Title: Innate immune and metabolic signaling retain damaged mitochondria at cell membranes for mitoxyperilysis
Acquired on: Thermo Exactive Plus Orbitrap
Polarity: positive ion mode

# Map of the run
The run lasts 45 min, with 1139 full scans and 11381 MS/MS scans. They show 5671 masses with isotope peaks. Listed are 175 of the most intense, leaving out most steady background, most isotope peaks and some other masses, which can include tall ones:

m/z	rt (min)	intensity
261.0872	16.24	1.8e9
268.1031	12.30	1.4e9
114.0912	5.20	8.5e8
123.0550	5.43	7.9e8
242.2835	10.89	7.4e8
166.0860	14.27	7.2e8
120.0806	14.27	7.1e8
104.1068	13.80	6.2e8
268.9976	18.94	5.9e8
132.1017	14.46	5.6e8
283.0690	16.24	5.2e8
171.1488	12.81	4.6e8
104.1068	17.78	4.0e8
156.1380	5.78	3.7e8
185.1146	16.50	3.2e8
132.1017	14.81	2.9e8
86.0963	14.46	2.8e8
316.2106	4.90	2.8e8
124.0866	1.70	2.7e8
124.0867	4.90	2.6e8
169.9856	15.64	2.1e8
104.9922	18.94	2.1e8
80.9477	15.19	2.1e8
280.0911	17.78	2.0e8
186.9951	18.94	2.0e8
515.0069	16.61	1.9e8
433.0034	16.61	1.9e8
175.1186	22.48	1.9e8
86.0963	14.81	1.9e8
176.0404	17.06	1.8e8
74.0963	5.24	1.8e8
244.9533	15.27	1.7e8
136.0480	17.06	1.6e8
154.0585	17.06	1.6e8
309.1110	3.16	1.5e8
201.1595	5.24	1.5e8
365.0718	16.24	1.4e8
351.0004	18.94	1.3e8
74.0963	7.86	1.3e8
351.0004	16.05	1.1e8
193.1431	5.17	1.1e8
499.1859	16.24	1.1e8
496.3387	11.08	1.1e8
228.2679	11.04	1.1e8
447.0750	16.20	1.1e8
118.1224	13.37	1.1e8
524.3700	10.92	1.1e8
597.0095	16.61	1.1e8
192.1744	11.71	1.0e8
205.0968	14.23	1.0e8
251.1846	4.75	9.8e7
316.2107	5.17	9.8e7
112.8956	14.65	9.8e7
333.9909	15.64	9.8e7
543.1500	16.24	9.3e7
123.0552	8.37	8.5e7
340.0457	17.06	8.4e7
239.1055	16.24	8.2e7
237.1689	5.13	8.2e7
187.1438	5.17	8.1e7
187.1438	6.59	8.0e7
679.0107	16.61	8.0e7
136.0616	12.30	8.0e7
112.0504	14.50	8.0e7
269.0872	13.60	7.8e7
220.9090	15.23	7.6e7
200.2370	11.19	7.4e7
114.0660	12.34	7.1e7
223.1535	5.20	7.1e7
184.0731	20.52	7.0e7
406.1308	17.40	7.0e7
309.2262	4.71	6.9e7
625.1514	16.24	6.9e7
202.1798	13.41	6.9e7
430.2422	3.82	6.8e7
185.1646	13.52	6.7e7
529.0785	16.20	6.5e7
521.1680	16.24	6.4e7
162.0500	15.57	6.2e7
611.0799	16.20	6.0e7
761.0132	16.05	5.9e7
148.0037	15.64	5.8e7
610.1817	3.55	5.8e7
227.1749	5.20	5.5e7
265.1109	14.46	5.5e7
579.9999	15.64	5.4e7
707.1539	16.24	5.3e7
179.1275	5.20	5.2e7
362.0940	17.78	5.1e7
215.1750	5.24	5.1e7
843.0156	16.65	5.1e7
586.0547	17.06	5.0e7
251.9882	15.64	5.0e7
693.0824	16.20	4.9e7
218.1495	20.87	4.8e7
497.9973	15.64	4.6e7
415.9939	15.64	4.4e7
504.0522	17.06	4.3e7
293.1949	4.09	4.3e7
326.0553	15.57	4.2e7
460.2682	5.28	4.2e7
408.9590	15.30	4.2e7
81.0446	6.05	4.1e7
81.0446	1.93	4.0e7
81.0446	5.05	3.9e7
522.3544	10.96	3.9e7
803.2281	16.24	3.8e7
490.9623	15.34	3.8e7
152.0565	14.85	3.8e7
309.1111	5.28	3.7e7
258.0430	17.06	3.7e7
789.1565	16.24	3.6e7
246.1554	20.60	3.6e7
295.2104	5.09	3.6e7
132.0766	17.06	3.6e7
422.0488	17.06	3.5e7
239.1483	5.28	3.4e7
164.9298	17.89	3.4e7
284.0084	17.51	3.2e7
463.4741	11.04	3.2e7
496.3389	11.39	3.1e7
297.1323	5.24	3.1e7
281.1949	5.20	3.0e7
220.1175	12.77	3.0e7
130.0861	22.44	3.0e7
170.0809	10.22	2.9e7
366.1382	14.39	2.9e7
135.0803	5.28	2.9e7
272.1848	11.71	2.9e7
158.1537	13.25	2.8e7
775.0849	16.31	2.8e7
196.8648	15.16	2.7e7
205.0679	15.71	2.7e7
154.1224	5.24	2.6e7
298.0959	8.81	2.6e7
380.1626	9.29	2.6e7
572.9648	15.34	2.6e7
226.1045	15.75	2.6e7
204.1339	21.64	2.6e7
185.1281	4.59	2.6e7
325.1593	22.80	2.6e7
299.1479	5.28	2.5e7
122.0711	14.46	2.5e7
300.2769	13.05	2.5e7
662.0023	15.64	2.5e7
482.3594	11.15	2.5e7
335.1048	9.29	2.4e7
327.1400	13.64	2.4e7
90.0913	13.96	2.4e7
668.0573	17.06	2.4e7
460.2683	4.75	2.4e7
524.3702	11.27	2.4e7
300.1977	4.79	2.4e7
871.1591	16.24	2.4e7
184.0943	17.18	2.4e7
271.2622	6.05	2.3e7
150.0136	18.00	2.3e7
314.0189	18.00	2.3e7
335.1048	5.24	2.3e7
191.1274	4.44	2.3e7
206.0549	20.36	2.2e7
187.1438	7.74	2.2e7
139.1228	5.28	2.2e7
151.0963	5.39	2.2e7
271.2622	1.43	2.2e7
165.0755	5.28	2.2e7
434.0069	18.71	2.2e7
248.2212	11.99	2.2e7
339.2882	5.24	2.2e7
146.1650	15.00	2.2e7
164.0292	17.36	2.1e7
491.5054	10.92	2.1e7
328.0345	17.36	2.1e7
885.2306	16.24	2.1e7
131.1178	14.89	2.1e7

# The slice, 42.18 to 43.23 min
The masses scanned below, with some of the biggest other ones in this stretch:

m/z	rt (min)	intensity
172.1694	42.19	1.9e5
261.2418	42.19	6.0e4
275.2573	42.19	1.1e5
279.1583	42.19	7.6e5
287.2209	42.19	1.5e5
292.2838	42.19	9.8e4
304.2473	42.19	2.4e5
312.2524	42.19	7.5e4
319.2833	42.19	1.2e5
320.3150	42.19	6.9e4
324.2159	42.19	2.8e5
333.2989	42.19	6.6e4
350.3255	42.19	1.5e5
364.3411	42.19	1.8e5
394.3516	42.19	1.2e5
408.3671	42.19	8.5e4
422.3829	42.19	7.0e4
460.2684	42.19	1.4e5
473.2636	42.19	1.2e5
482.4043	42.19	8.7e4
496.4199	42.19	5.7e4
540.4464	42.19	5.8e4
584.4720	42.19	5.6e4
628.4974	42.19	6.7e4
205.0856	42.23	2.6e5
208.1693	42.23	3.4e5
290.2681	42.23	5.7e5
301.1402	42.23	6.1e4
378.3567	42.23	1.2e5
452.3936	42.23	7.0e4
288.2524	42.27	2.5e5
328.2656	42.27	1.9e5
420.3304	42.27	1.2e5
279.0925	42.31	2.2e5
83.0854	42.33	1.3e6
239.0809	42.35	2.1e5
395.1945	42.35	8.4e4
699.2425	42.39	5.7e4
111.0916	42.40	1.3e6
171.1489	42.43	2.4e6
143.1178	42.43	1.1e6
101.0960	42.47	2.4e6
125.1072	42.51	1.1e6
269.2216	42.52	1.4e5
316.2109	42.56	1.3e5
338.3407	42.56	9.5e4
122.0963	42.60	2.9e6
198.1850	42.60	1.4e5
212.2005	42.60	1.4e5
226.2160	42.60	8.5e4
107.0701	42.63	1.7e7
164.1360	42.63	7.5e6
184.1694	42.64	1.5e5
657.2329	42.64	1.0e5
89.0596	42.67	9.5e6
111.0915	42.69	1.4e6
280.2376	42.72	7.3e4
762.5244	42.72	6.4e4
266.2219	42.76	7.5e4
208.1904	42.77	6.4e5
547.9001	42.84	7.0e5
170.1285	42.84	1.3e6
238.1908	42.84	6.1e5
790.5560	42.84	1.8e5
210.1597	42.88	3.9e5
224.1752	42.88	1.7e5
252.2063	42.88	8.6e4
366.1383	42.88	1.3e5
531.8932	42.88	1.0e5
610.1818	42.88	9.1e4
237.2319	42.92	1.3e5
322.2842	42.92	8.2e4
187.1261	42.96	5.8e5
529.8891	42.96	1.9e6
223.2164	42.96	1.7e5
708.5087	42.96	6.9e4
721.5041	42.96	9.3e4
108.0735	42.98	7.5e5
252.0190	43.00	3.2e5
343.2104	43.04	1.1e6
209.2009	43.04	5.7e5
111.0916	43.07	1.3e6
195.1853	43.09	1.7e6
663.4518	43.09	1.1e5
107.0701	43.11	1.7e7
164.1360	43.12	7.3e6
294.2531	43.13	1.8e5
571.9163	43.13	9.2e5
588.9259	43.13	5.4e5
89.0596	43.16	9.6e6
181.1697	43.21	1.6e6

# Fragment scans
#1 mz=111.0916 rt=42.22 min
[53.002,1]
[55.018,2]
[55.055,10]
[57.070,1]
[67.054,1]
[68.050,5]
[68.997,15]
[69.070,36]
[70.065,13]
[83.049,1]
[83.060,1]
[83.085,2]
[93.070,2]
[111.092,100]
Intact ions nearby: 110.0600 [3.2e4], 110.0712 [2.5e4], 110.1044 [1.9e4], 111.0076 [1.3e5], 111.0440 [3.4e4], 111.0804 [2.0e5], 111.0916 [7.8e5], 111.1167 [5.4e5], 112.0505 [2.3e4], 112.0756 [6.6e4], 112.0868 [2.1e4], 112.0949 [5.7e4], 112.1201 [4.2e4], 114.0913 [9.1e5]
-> Ion formula C6H11N2+; adduct and structure open. Estimated probability 0.97.

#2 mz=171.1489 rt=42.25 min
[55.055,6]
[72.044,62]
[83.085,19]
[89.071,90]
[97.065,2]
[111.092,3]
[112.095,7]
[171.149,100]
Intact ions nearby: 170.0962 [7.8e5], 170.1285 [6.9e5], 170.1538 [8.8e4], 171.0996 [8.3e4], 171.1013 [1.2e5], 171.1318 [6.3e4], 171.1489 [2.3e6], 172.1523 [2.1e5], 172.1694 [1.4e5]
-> C9H19N2O+; most likely C9H18N2O as [M+H]+. No structure assigned. Estimated probability 0.91.
Structure candidates for C9H18N2O [M+H]+, most likely first: 3-Cyclohexyl-1,1-dimethylurea, CN(C)C(=O)NC1CCCCC1 28%; other 72%

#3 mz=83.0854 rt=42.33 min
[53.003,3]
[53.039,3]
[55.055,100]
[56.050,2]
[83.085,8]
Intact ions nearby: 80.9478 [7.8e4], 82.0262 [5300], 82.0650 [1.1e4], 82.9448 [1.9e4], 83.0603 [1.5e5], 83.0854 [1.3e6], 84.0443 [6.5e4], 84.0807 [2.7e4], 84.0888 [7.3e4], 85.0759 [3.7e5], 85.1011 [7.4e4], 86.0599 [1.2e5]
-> Ion formula C6H11+; adduct and structure open. Estimated probability 0.99.

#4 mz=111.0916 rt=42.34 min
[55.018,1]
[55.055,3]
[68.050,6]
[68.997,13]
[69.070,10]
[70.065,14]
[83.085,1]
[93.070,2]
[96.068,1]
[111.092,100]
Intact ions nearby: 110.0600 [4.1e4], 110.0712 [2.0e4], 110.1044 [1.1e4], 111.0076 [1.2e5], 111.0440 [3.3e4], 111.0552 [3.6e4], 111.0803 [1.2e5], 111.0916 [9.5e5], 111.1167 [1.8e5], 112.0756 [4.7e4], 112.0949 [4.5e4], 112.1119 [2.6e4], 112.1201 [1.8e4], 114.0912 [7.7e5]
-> Ion formula C6H11N2+; adduct and structure open. Estimated probability 0.97.

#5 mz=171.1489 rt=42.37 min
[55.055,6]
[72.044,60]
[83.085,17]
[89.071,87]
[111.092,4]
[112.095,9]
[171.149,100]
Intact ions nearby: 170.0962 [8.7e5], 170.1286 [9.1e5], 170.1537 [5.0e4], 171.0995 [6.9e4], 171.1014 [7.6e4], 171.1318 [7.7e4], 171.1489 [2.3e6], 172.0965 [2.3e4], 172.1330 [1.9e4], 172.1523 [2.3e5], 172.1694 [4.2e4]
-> C9H19N2O+; most likely C9H18N2O as [M+H]+. No structure assigned. Estimated probability 0.91.
Structure candidates for C9H18N2O [M+H]+, most likely first: 3-Cyclohexyl-1,1-dimethylurea, CN(C)C(=O)NC1CCCCC1 28%; other 72%

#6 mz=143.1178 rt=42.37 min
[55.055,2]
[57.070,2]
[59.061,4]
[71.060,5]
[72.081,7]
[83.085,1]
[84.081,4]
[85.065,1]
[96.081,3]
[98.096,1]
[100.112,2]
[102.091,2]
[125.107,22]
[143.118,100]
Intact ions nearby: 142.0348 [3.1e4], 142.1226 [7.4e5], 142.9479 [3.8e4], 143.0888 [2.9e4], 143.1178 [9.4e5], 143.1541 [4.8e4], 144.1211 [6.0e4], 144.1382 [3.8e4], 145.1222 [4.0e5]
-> Ion formula C7H15N2O+; adduct and structure open. Estimated probability 0.92.

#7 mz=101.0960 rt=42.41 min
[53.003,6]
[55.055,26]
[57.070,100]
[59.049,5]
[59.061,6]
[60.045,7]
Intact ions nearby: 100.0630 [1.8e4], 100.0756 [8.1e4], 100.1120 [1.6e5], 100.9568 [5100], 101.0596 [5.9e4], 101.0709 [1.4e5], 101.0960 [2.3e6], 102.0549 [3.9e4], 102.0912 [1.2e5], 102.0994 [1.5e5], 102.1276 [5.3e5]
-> C6H13O+; most likely C6H12O as [M+H]+. No structure assigned. Estimated probability 0.91. Class: Organooxygen compounds.
Structure candidates, most likely first: n-Butyl vinyl ether, C=COCCCC as [M+H]+ 16%; 2-Butoxyethanol, CCCCOCCO as [M+H-H2O]+ 4%; 1-ethenoxy-2-methylpropane, C=COCC(C)C as [M+H]+ 4%; 3-methylpentanal, CCC(C)CC=O as [M+H]+ 3%; 3,3-Dimethylbutyraldehyde, CC(C)(C)CC=O as [M+H]+ 3%; other 70%

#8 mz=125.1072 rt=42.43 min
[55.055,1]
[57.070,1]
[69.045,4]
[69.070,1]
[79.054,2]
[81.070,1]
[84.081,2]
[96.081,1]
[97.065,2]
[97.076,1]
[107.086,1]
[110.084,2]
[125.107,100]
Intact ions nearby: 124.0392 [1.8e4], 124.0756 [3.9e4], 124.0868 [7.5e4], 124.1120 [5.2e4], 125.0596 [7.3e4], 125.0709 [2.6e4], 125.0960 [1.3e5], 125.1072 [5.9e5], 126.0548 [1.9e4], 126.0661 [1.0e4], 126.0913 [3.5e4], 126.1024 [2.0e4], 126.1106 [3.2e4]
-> Ion formula C7H13N2+; adduct and structure open. Estimated probability 0.96.

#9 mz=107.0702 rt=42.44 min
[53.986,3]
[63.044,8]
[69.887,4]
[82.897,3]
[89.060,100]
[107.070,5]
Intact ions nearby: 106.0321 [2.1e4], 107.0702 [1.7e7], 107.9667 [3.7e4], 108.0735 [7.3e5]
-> Ion formula C4H11O3+; adduct and structure open. Estimated probability 1.00.

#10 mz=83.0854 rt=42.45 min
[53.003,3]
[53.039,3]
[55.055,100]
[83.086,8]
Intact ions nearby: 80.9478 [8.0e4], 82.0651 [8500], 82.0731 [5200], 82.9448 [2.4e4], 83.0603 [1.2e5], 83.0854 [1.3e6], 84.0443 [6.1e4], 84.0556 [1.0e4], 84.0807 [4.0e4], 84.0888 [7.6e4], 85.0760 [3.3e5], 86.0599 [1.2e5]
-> Ion formula C6H11+; adduct and structure open. Estimated probability 0.99.

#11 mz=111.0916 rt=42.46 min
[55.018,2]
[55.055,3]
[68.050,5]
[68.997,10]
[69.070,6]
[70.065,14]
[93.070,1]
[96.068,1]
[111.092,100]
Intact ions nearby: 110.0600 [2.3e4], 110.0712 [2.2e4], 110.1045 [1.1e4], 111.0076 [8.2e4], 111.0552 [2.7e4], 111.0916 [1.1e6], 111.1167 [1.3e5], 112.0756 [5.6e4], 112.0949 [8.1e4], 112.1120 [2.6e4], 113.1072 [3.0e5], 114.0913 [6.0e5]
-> Ion formula C6H11N2+; adduct and structure open. Estimated probability 0.97.

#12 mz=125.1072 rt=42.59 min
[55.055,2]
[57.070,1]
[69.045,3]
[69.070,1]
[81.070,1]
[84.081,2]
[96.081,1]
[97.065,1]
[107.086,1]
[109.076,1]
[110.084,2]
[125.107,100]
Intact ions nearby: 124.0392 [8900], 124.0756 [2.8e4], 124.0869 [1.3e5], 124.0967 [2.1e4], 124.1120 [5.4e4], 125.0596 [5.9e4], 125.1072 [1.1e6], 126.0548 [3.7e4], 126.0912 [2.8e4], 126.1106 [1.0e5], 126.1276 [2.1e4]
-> Ion formula C7H13N2+; adduct and structure open. Estimated probability 0.96.

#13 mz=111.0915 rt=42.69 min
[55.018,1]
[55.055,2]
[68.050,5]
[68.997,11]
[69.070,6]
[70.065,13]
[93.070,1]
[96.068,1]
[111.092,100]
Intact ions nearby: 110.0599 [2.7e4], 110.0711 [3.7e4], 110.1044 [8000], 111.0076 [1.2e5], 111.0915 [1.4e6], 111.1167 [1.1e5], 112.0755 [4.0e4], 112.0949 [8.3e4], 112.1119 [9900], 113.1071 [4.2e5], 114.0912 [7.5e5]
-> Ion formula C6H11N2+; adduct and structure open. Estimated probability 0.97.

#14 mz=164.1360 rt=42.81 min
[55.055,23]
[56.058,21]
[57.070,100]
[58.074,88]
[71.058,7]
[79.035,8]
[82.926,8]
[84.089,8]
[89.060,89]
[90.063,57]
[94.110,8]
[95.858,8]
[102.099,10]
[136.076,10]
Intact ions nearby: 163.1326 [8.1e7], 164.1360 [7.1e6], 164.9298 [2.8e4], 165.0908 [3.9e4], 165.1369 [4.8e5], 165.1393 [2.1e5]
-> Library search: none. No formula scored well.

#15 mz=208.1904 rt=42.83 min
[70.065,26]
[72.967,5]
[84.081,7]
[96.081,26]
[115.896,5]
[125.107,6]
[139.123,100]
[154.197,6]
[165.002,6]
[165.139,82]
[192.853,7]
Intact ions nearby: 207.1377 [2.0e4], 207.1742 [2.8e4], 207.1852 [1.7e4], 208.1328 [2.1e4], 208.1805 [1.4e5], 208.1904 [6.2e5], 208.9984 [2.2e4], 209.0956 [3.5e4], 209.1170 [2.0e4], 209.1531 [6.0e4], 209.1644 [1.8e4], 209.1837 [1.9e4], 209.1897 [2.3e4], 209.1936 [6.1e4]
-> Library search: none. No formula scored well.

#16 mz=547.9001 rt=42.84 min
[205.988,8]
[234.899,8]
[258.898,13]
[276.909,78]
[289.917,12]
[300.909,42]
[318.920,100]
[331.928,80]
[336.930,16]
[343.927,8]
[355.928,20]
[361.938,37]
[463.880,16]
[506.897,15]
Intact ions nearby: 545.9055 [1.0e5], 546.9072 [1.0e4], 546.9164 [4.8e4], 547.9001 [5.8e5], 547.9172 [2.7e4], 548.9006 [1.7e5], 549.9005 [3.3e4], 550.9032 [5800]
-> Likely inorganic or metal-containing ion. Estimated probability 0.80.

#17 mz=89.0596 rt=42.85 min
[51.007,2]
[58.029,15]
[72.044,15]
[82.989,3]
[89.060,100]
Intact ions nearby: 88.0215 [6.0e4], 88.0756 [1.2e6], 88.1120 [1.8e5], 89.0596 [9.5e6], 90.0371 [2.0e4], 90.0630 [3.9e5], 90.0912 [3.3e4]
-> Best ion formula, uncertain: C4H9O2+.

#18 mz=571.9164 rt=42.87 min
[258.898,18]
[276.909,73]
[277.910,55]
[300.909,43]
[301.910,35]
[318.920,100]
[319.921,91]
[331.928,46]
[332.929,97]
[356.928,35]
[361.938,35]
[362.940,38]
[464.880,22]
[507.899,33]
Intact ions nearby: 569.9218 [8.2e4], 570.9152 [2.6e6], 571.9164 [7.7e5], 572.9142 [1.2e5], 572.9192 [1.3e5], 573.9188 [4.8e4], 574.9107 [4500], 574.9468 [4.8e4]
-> Likely inorganic or metal-containing ion. Estimated probability 0.80.

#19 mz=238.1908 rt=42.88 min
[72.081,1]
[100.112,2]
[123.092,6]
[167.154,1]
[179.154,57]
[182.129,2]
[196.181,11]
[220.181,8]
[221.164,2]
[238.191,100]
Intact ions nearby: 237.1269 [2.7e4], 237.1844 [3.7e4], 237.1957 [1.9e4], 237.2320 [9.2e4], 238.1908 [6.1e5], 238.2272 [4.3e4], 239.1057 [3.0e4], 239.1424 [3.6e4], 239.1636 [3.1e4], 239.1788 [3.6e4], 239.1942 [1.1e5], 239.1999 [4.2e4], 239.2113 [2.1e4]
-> C13H24N3O+; most likely C13H23N3O as [M+H]+. No structure assigned. Estimated probability 0.99.

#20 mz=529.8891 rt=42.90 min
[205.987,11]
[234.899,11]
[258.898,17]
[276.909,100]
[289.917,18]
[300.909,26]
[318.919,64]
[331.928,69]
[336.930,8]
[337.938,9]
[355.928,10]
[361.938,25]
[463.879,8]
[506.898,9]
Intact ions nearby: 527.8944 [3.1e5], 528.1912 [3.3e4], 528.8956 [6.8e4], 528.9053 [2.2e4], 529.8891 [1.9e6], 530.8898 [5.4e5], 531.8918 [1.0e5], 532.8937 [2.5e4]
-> Likely inorganic or metal-containing ion. Estimated probability 0.80.

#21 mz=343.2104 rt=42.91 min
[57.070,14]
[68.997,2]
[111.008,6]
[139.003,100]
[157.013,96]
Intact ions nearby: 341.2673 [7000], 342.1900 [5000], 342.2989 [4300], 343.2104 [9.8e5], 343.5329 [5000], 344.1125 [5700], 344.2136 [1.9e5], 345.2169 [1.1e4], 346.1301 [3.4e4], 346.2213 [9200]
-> Tentatively tributyl (Z)-prop-1-ene-1,2,3-tricarboxylate, CCCCOC(=O)C=C(CC(=O)OCCCC)C(=O)OCCCC or a related isomer (C18H30O6, [M+H]+). Estimated probability 0.53. Class: Carboxylic acids and derivatives.

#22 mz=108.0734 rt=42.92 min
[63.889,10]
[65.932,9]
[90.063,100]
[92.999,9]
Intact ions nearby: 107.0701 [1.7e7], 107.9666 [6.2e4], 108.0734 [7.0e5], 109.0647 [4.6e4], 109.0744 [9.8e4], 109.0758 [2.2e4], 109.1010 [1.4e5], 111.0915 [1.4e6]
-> Best ion formula, uncertain: C4H11O3+. What was isolated is the M+1 isotope of that ion.

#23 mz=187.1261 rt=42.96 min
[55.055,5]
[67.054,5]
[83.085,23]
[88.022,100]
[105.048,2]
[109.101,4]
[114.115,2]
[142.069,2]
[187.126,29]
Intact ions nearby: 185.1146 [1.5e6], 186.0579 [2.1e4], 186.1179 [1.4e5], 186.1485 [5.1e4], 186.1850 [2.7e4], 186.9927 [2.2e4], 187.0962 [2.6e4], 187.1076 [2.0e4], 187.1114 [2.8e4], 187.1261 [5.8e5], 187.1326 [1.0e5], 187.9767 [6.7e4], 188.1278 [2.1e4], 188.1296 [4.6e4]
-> Likely 3-cyclohexyl-1,1-dimethylthiourea, CN(C)C(=S)NC1CCCCC1 (C9H18N2S, [M+H]+). Estimated probability 0.74.
Structure candidates for C9H18N2S [M+H]+, most likely first: 3-cyclohexyl-1,1-dimethylthiourea, CN(C)C(=S)NC1CCCCC1 74%; other 26%

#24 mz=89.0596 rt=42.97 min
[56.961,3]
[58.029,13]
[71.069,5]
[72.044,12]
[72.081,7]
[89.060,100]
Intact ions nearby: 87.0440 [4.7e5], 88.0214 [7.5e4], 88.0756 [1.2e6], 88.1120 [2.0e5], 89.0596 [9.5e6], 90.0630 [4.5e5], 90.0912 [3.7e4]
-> Ion formula C4H9O2+; adduct and structure open. Another ion of the same compound would help confirm this.

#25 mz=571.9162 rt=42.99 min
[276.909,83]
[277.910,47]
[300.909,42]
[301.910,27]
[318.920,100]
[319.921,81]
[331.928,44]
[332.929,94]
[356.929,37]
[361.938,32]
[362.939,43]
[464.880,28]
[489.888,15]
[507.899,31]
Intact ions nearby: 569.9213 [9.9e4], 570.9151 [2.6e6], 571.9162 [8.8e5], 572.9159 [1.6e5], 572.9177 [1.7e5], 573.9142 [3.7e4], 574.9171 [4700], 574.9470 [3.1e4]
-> Likely inorganic or metal-containing ion. Estimated probability 0.80.

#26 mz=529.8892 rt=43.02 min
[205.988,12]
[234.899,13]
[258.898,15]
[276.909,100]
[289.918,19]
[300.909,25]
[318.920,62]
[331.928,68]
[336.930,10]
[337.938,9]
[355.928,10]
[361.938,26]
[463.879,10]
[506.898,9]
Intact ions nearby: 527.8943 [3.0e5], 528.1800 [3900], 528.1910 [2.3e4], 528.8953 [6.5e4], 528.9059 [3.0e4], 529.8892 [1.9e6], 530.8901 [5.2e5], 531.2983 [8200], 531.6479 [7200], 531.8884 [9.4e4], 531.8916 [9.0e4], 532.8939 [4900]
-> Likely inorganic or metal-containing ion. Estimated probability 0.80.

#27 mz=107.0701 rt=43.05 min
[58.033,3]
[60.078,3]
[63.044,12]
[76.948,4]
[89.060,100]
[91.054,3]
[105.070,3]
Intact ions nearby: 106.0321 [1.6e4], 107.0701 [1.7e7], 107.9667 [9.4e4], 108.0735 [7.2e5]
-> Likely Diethylene glycol, OCCOCCO (C4H10O3, [M+H]+). Estimated probability 0.70. Class: Organooxygen compounds.
Structure candidates for C4H10O3 [M+H]+, most likely first: Diethylene glycol, OCCOCCO 70%; other 30%

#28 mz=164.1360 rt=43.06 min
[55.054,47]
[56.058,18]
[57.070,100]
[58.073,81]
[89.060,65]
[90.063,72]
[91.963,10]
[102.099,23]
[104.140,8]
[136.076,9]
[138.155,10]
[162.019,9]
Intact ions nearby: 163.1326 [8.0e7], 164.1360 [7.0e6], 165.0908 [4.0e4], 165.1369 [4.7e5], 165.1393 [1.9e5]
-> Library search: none. No formula scored well.

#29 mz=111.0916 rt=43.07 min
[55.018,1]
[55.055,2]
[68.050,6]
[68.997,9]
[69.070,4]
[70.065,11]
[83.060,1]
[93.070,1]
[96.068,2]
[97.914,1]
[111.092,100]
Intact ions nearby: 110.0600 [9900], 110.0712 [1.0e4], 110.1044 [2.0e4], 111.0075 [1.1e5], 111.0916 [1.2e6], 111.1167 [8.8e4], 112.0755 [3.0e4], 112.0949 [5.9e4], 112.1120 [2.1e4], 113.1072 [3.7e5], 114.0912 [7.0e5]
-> Ion formula C6H11N2+; adduct and structure open. Estimated probability 0.97.

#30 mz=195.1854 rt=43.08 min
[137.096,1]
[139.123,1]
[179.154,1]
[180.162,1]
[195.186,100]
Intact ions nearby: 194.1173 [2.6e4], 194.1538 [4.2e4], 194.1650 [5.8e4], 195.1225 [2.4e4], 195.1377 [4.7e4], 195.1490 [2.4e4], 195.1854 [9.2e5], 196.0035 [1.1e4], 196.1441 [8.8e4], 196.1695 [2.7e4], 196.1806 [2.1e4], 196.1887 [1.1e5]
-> Ion formula C12H23N2+; adduct and structure open. Estimated probability 1.00.

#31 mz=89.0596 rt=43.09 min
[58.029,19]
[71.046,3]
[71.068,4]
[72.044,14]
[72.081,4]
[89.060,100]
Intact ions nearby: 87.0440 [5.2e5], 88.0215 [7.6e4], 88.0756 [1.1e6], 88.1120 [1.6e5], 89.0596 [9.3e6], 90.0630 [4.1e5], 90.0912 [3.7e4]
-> Ion formula C4H9O2+; adduct and structure open. Another ion of the same compound would help confirm this.

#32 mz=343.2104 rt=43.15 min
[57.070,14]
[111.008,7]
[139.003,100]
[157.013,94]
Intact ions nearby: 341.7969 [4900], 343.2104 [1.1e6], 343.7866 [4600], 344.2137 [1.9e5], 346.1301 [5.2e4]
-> Tentatively tributyl (Z)-prop-1-ene-1,2,3-tricarboxylate, CCCCOC(=O)C=C(CC(=O)OCCCC)C(=O)OCCCC or a related isomer (C18H30O6, [M+H]+). Estimated probability 0.53. Class: Carboxylic acids and derivatives.

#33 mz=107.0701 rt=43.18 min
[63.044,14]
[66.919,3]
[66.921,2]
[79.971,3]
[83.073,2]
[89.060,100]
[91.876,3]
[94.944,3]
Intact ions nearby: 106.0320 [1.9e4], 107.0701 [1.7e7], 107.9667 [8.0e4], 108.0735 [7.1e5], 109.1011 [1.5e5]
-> Likely Diethylene glycol, OCCOCCO (C4H10O3, [M+H]+). Estimated probability 0.80. Class: Organooxygen compounds.
Structure candidates for C4H10O3 [M+H]+, most likely first: Diethylene glycol, OCCOCCO 80%; other 20%

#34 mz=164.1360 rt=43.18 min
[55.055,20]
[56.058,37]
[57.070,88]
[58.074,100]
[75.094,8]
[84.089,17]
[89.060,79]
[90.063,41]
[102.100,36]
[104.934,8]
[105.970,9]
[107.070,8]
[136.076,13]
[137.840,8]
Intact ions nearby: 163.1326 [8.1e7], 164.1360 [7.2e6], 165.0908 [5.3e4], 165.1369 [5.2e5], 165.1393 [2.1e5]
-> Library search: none. No formula scored well.

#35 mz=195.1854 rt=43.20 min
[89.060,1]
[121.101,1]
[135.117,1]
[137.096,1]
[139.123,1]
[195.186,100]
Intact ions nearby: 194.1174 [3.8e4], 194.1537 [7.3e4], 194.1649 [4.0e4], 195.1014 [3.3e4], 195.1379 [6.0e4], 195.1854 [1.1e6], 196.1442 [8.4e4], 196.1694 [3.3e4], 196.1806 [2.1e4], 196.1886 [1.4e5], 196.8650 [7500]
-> Ion formula C12H23N2+; adduct and structure open. This scan alone may not settle the call. Estimated probability 0.90.

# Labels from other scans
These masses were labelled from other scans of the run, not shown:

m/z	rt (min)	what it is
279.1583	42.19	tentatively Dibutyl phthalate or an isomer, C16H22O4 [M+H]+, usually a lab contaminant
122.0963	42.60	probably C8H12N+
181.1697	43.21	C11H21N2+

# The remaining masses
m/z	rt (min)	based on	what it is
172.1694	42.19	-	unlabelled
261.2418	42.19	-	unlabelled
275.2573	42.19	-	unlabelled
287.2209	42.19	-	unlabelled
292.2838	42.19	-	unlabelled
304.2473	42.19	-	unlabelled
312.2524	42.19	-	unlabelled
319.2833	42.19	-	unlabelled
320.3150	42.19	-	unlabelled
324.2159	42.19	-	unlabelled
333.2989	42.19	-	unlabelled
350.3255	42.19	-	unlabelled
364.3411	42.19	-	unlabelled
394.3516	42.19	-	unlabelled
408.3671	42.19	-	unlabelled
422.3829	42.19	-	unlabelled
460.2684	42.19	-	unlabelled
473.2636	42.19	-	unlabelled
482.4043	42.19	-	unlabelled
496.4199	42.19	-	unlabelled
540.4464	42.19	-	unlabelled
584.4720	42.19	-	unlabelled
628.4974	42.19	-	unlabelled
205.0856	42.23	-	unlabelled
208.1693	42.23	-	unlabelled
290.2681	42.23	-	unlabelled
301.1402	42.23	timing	probably [M+Na]+ of the molecule that gives 279.1583 (tentatively Dibutyl phthalate or an isomer), usually a lab contaminant
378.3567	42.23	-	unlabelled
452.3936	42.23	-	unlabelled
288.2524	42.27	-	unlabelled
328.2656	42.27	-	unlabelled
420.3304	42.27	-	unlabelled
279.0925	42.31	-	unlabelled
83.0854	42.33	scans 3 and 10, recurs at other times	C6H11+ (perhaps background, or a peak's tail)
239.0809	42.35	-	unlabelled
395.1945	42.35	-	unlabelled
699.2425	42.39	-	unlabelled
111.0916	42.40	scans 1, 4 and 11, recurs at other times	C6H11N2+ (perhaps background, or a peak's tail)
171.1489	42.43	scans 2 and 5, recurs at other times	probably C9H18N2O [M+H]+ (perhaps background, or a peak's tail)
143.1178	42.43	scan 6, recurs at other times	C7H15N2O+ (perhaps background, or a peak's tail)
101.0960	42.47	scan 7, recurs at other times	probably C6H12O [M+H]+ (perhaps background, or a peak's tail)
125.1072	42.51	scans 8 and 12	C7H13N2+
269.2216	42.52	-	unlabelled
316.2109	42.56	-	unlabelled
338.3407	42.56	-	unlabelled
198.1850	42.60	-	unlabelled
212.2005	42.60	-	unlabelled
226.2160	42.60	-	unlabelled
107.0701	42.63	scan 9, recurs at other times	C4H11O3+ (perhaps background, or a peak's tail)
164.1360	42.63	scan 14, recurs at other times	unlabelled (perhaps background, or a peak's tail)
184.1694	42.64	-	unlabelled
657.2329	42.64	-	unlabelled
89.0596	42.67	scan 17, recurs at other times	tentatively C4H9O2+ (perhaps background, or a peak's tail)
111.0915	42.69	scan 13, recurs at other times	C6H11N2+ (perhaps background, or a peak's tail)
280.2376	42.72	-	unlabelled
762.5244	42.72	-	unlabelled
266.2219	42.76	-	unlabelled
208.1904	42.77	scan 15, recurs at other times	unlabelled (perhaps background, or a peak's tail)
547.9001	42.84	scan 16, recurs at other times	probably an inorganic or metal-containing ion (perhaps background, or a peak's tail)
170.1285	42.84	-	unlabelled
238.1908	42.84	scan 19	probably C13H23N3O [M+H]+
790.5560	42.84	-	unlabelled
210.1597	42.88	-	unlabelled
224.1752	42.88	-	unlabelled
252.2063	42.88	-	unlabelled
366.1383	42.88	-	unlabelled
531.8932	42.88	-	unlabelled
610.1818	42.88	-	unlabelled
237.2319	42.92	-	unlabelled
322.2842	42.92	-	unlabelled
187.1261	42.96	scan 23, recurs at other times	likely 3-cyclohexyl-1,1-dimethylthiourea, C9H18N2S [M+H]+ (perhaps background, or a peak's tail)
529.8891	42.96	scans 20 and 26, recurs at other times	probably an inorganic or metal-containing ion (perhaps background, or a peak's tail)
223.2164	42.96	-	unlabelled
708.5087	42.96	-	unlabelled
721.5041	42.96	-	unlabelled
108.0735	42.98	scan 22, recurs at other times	perhaps an isotope peak of C4H11O3+ (perhaps background, or a peak's tail)
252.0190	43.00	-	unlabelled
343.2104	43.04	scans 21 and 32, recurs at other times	tentatively tributyl (Z)-prop-1-ene-1,2,3-tricarboxylate or an isomer, C18H30O6 [M+H]+, usually a lab contaminant (perhaps background, or a peak's tail)
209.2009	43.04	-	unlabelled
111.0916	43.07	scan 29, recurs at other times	C6H11N2+ (perhaps background, or a peak's tail)
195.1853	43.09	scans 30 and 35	C12H23N2+
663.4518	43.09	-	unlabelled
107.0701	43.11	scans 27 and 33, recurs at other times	likely Diethylene glycol, C4H10O3 [M+H]+, usually a lab contaminant (perhaps background, or a peak's tail)
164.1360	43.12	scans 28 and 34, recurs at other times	unlabelled (perhaps background, or a peak's tail)
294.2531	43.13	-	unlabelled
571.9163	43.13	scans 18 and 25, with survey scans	probably an isotope peak of 570.9152
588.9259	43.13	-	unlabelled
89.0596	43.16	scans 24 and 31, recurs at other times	probably C4H9O2+ (perhaps background, or a peak's tail)

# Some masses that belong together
- At 42.19 min, 2 masses probably come from one molecule, tentatively Dibutyl phthalate or an isomer (C16H22O4), usually a lab contaminant: 279.1583 [M+H]+ and 301.1402 [M+Na]+.